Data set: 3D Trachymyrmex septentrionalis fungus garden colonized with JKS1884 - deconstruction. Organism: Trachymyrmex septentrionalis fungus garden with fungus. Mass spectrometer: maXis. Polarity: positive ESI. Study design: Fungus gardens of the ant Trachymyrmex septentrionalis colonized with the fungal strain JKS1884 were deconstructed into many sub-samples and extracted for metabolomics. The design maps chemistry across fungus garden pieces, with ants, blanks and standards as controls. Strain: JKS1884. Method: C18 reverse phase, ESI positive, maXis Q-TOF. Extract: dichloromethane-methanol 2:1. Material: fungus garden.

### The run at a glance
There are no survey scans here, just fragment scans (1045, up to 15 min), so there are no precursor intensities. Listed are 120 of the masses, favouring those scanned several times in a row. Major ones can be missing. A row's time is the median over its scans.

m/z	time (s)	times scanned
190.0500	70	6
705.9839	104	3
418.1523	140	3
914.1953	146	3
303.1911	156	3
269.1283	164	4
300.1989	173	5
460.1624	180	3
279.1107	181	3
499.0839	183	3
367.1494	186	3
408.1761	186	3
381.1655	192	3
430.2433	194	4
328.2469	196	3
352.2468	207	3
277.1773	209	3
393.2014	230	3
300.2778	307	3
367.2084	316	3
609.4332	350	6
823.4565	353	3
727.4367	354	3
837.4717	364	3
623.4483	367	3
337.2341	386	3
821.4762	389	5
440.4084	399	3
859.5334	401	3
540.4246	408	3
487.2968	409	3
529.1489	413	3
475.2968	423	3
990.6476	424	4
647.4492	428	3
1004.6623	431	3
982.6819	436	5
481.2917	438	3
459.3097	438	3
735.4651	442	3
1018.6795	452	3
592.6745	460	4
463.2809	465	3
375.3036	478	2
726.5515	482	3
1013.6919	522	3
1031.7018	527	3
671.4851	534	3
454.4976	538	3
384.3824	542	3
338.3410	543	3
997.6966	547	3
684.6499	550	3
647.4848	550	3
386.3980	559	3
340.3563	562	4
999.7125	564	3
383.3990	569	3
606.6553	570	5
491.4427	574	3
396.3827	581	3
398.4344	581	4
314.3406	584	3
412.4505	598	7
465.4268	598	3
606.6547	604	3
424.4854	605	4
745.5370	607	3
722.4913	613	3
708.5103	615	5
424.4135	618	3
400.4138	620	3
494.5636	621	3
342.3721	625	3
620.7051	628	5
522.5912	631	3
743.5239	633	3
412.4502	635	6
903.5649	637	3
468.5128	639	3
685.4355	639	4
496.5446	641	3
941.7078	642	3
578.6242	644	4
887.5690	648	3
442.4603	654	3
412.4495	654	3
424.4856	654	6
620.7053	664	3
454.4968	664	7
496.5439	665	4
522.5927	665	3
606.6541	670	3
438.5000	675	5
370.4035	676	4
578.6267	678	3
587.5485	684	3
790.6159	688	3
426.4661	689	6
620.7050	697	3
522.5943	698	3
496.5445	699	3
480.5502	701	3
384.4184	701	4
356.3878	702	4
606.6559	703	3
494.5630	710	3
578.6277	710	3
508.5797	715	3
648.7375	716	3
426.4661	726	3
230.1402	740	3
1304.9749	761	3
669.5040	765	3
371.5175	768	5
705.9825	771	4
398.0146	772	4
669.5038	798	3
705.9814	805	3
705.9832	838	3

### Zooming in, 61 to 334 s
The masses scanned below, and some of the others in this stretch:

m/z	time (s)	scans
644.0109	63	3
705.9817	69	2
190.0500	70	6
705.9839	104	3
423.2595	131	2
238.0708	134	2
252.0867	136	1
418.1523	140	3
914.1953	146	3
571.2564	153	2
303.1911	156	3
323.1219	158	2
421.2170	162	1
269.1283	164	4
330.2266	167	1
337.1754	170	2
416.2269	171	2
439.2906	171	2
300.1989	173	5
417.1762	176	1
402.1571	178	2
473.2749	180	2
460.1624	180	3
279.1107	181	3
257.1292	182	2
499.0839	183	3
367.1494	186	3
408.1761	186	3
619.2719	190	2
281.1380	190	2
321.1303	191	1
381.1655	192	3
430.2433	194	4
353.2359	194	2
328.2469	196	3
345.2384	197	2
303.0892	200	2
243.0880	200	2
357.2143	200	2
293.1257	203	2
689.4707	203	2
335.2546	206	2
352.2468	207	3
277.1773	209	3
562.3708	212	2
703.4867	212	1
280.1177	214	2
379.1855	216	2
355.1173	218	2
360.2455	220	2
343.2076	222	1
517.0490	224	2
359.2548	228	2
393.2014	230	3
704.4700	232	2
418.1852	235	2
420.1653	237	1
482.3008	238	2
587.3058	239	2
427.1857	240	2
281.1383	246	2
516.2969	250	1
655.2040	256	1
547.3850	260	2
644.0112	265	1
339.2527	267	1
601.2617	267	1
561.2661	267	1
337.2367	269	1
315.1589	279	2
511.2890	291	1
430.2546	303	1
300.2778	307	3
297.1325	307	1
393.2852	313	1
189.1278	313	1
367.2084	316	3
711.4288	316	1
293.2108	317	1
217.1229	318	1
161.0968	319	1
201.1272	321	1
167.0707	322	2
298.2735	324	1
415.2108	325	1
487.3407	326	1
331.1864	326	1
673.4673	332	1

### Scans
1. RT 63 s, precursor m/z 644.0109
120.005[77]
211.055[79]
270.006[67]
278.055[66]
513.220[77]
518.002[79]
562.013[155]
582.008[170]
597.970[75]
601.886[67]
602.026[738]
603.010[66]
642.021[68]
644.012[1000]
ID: Neutral losses: C2H6O to 597.970.

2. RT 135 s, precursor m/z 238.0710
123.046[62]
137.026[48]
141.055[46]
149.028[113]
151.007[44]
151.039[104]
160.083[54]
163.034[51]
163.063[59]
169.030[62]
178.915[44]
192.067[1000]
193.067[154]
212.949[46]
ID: The ion is C11H12NO5+. A better scan would help confirm this.

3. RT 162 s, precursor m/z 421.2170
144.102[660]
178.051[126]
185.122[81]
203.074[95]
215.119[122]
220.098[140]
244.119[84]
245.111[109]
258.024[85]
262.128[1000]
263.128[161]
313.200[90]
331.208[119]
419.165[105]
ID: Not annotated.

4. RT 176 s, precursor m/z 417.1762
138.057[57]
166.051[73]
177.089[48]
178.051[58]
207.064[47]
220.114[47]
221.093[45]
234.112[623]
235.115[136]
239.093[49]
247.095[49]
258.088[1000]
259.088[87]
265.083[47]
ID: Best ion formula, uncertain: C20H25N4O6+.
Annotated peaks: m/z 166.051 C8H8NO3+ | m/z 178.051 C9H8NO3+ | m/z 221.093 C11H13N2O3+ | m/z 234.112 C13H16NO3+ | m/z 239.093 C13H11N4O+ | m/z 258.088 C13H12N3O3+ | m/z 259.088 C17H11N2O+ | m/z 265.083 C12H13N2O5+

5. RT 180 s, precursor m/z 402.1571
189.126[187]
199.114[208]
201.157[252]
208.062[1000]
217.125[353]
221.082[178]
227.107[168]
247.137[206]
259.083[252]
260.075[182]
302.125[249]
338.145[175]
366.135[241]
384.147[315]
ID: Best ion formula, uncertain: C18H28NO7S+.
Annotated peaks: m/z 199.114 C11H19OS+ | m/z 208.062 C10H10NO4+ | m/z 221.082 C12H13O4+ | m/z 227.107 C15H15O2+ | m/z 247.137 C12H23O3S+ | m/z 259.083 C11H15O7+ | m/z 302.125 C13H20NO7+ | m/z 384.147 C18H26NO6S+ (H2O lost)

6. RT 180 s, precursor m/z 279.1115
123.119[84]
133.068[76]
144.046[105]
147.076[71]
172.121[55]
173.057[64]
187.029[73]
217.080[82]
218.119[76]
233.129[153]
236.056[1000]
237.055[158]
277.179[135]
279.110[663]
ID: Likely formula C15H16N2O2 ([M+Na]+, ion C15H16N2NaO2+). A better scan would help confirm this.
Annotated peaks: m/z 173.057 C9H10NaO2+ | m/z 236.056 C12H9N2NaO2+• | m/z 279.110 C15H16N2NaO2+ (precursor)
Candidates for C15H16N2O2 [M+Na]+, with the chance of each: Quinolactacin B, CC(C)C1N=C(O)c2c1n(C)c1ccccc1c2=O 0.15 | other 0.85

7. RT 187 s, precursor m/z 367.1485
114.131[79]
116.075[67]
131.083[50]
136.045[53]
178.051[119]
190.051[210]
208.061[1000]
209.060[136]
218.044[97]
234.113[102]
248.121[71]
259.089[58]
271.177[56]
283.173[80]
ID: Best ion formula, uncertain: C17H23N2O7+.
Annotated peaks: m/z 178.051 C9H8NO3+ | m/z 190.051 C10H8NO3+ | m/z 208.061 C10H10NO4+ | m/z 209.060 C14H9O2+ | m/z 218.044 C11H8NO4+ | m/z 234.113 C13H16NO3+

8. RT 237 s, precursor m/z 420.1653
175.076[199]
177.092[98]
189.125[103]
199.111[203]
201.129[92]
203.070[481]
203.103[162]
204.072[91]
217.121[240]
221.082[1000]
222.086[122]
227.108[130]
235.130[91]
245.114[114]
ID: Likely formula C21H22O8 ([M+NH4]+, ion C21H26NO8+).
Annotated peaks: m/z 175.076 C11H11O2+ | m/z 177.092 C11H13O2+ | m/z 199.111 C14H15O+ | m/z 203.070 C12H11O3+ | m/z 221.082 C12H13O4+ | m/z 227.108 C15H15O2+

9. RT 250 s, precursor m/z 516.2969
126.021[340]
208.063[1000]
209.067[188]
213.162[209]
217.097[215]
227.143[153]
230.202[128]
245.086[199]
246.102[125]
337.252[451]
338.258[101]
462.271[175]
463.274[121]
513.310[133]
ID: The ion is C26H46NO7S+.

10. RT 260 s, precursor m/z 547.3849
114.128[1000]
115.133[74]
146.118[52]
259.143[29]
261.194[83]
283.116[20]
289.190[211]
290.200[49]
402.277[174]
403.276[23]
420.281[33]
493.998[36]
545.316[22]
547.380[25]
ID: Ranked ion formulas (unconfirmed): C30H51N4O5+, score 0.28. Small ions: 146.118 C7H16NO2+, 114.128 C7H16N+.

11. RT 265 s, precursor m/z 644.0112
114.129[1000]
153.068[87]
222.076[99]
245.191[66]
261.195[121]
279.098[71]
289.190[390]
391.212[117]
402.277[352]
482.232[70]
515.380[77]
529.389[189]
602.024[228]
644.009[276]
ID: Small ions: 114.129 C7H16N+.

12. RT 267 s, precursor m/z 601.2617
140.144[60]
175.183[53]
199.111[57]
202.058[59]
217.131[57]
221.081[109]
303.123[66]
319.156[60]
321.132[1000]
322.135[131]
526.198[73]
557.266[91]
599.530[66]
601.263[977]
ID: Best ion formula, uncertain: C30H42NaO11+.
Annotated peaks: m/z 199.111 C12H16NaO+ | m/z 221.081 C12H13O4+ | m/z 303.123 C17H19O5+ | m/z 319.156 C18H23O5+ | m/z 321.132 C15H22NaO6+ | m/z 601.263 C30H42NaO11+ (precursor)

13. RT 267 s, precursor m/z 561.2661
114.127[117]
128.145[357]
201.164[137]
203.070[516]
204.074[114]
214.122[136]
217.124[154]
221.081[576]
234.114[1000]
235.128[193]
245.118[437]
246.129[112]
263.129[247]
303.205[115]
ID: Small ions: 128.145 C8H18N+.

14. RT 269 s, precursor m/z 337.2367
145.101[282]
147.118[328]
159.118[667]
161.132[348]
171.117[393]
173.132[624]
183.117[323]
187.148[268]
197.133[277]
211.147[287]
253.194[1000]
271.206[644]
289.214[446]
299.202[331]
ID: Likely formula C20H32O4 ([M+H]+, ion C20H33O4+).
Annotated peaks: m/z 145.101 C11H13+ | m/z 147.118 C11H15+ | m/z 159.118 C12H15+ | m/z 161.132 C12H17+ | m/z 171.117 C13H15+ | m/z 173.132 C13H17+ | m/z 183.117 C14H15+ | m/z 187.148 C14H19+ | m/z 271.206 C19H27O+

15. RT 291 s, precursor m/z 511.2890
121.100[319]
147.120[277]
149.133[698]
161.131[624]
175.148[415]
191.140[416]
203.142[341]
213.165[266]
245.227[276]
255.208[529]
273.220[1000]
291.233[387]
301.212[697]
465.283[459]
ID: Best ion formula, uncertain: C27H43O9+.

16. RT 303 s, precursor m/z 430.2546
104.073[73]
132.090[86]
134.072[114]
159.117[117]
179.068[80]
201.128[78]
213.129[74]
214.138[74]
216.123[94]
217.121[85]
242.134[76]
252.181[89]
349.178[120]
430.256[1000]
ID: Best ion formula, uncertain: C23H37NNaO5+. Another ion of the same compound would help confirm this.

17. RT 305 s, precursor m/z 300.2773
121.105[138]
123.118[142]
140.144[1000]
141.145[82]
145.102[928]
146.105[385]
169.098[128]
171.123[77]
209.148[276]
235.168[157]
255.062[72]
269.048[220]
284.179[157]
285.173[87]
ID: Unassigned.

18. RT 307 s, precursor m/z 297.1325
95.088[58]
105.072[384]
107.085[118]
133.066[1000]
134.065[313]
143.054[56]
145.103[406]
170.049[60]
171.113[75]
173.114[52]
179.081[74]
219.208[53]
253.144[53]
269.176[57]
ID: Best ion formula, uncertain: C15H21O6+.
Annotated peaks: m/z 107.085 C8H11+ | m/z 133.066 C9H9O+ | m/z 253.144 C14H21O4+ (CO2 lost)

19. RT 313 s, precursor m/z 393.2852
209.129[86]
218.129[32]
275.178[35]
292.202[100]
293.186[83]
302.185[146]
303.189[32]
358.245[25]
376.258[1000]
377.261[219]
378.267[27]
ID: [M+NH4]+ of C21H33N3O3; best candidate, uncertain: CC(C)(C)C(=O)Nc1cc(NC(=O)C(C)(C)C)cc(NC(=O)C(C)(C)C)c1.
Annotated peaks: m/z 209.129 C11H17N2O2+ | m/z 292.202 C16H26N3O2+ | m/z 293.186 C16H25N2O3+ | m/z 376.258 C21H34N3O3+ (NH3 lost)
Candidates for C21H33N3O3 [M+NH4]+, with the chance of each: CC(C)(C)C(=O)Nc1cc(NC(=O)C(C)(C)C)cc(NC(=O)C(C)(C)C)c1 0.67 | N-[3,5-bis(2-methylbutanoylamino)phenyl]-2-methylbutanamide, CCC(C)C(=O)Nc1cc(NC(=O)C(C)CC)cc(NC(=O)C(C)CC)c1 0.05 | other 0.28

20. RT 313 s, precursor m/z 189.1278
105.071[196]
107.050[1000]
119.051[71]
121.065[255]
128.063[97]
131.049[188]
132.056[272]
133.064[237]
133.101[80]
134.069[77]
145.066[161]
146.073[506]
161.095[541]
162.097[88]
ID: Best ion formula, uncertain: C13H17O+. The call may need more than this one scan.
Annotated peaks: m/z 105.071 C8H9+ (C5H8O lost) | m/z 107.050 C7H7O+ (C6H10 lost) | m/z 121.065 C8H9O+ (C5H8 lost) | m/z 131.049 C9H7O+ (C4H10 lost) | m/z 132.056 C9H8O+• | m/z 133.064 C9H9O+ (C4H8 lost) | m/z 133.101 C10H13+ (C3H4O lost) | m/z 146.073 C10H10O+• | m/z 161.095 C11H13O+ (C2H4 lost)

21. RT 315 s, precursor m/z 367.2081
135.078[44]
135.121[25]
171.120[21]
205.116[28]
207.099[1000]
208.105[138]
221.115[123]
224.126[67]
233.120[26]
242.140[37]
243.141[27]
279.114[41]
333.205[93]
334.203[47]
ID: A weak lead: FA 18:2;O4, C18H32O6, [M+Na]+.
Annotated peaks: m/z 135.078 C7H12NaO+ | m/z 207.099 C10H16NaO3+ | m/z 221.115 C11H18NaO3+

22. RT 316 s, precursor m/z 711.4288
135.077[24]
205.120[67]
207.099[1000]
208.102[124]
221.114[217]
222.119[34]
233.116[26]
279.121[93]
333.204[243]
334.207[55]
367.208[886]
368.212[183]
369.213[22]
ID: Elutes with scan 21, and together they fit one molecule, C18H32O6, as [M+Na]+ there and [2M+Na]+ here. That would make the ion C36H64NaO12+.
Annotated peaks: m/z 205.120 C11H18NaO2+ | m/z 207.099 C10H16NaO3+ | m/z 221.114 C11H18NaO3+ | m/z 279.121 C13H20NaO5+ | m/z 333.204 C18H30NaO4+

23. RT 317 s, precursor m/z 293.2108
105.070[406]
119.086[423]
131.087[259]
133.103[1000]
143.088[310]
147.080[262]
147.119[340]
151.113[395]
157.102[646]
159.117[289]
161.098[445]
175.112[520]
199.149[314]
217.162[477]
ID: The ion is C18H29O3+.

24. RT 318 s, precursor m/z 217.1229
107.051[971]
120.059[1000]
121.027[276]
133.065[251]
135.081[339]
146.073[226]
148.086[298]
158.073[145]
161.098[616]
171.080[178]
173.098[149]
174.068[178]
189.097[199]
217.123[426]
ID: The ion is C14H17O2+. A better scan would help confirm this. Some main peaks are unassigned, so the spectrum may be mixed.

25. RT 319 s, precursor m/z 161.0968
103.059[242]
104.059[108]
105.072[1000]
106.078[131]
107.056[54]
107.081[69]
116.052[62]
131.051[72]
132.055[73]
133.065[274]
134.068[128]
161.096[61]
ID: Best ion formula, uncertain: C11H13O+. May be an in-source fragment. Some main peaks are unassigned, so the spectrum may be mixed.

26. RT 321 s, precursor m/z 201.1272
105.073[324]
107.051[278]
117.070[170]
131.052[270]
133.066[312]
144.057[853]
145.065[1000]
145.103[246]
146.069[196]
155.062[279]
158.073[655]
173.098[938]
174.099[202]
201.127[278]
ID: Best ion formula, uncertain: C14H17O+. The call may need more than this one scan.

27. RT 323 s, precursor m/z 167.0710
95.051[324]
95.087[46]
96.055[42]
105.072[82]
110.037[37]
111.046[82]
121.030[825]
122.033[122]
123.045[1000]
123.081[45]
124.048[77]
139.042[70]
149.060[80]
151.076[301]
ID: Best ion formula, uncertain: C9H11O3+.

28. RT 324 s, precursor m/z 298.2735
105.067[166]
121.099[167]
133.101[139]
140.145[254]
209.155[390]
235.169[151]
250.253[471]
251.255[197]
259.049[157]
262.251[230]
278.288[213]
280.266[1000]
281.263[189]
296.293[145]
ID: The ion is C18H36NO2+. Some main peaks are unassigned, so the spectrum may be mixed.

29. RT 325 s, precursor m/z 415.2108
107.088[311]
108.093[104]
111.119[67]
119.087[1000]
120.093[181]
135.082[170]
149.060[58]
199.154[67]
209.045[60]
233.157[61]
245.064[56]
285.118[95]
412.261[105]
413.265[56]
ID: Likely formula C24H30O6 ([M+H]+, ion C24H31O6+). Some main peaks are unassigned, so the spectrum may be mixed.

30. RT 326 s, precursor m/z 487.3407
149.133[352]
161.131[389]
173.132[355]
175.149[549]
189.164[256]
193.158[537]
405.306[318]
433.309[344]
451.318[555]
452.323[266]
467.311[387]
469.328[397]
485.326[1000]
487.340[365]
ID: The ion is C30H47O5+.

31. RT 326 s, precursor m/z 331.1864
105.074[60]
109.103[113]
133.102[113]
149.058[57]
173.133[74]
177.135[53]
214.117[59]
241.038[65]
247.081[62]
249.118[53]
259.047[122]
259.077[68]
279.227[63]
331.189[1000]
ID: Best ion formula, uncertain: C18H28NaO4+. A better scan would help confirm this.

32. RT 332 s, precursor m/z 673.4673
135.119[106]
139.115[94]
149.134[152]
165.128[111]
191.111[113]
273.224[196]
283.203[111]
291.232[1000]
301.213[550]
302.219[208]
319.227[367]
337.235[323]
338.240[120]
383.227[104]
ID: Small ions: 165.128 C11H17O+, 149.134 C11H17+.

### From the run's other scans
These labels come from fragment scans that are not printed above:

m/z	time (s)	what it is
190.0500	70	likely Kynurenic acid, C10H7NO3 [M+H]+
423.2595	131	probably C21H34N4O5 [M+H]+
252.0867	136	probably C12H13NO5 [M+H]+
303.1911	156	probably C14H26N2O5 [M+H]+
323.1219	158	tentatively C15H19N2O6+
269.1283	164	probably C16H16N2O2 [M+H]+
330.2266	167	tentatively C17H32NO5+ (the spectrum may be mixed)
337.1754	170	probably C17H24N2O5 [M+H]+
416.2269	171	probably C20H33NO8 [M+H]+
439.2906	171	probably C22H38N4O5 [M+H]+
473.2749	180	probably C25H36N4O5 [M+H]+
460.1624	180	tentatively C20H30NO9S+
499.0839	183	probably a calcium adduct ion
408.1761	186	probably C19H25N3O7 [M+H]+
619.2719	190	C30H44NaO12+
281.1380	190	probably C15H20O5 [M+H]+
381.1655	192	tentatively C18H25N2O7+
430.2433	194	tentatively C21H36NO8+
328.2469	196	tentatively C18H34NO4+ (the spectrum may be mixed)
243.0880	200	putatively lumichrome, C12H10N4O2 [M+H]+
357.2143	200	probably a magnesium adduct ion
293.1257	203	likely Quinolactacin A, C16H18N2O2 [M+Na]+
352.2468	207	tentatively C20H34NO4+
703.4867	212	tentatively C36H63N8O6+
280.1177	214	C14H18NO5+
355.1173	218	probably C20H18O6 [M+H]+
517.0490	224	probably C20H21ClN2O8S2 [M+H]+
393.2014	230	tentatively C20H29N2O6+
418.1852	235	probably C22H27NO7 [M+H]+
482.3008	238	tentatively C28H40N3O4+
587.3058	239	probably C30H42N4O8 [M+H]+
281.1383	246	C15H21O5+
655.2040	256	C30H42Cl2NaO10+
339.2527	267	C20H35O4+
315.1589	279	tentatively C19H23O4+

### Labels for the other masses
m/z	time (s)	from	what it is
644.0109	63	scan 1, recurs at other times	not assigned (perhaps background, or a peak's tail)
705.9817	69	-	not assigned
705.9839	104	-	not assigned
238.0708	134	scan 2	probably C11H12NO5+
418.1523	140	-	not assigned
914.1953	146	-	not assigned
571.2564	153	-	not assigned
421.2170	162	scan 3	not assigned
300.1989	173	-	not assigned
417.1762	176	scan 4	tentatively C20H25N4O6+
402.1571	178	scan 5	tentatively C18H28NO7S+
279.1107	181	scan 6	probably C15H16N2O2 [M+Na]+
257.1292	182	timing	probably [M+H]+ of the molecule that gives 279.1107 (C15H16N2O2)
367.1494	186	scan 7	tentatively C17H23N2O7+
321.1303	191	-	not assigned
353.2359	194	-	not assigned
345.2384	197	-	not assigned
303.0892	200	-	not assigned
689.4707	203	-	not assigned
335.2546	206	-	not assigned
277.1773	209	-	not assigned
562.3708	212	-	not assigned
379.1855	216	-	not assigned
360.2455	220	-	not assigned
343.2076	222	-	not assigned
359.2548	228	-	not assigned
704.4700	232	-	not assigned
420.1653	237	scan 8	probably C21H22O8 [M+NH4]+
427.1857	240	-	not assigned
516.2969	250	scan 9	probably C26H46NO7S+
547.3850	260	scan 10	not assigned
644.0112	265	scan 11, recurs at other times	not assigned (perhaps background, or a peak's tail)
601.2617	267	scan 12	tentatively C30H42NaO11+
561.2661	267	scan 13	not assigned
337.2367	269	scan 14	probably C20H32O4 [M+H]+
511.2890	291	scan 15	tentatively C27H43O9+
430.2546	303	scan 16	tentatively C23H37NNaO5+
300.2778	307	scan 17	not assigned
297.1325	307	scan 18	tentatively C15H21O6+
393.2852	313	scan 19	tentatively CC(C)(C)C(=O)Nc1cc(NC(=O)C(C)(C)C)cc(NC(=O)C(C)(C)C)c1, C21H33N3O3 [M+NH4]+, usually a lab contaminant
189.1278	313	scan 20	tentatively C13H17O+
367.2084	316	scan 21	tentatively FA 18:2;O4, C18H32O6 [M+Na]+
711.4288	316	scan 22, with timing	probably [2M+Na]+ of the molecule that gives 367.2084 (tentatively FA 18:2;O4)
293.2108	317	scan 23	probably C18H29O3+
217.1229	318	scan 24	probably C14H17O2+ (the spectrum may be mixed)
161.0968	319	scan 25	tentatively C11H13O+ (the spectrum may be mixed)
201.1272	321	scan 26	tentatively C14H17O+
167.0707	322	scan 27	tentatively C9H11O3+
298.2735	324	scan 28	probably C18H36NO2+ (the spectrum may be mixed)
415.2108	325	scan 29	probably C24H30O6 [M+H]+ (the spectrum may be mixed)
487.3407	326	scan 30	probably C30H47O5+
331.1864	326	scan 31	tentatively C18H28NaO4+
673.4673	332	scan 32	not assigned

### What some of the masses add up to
- At 181 s, 2 masses probably come from one molecule, C15H16N2O2: 279.1107 [M+Na]+ and 257.1292 [M+H]+.
- At 316 s, 2 masses probably come from one molecule, tentatively FA 18:2;O4 (C18H32O6): 367.2084 [M+Na]+ and 711.4288 [2M+Na]+.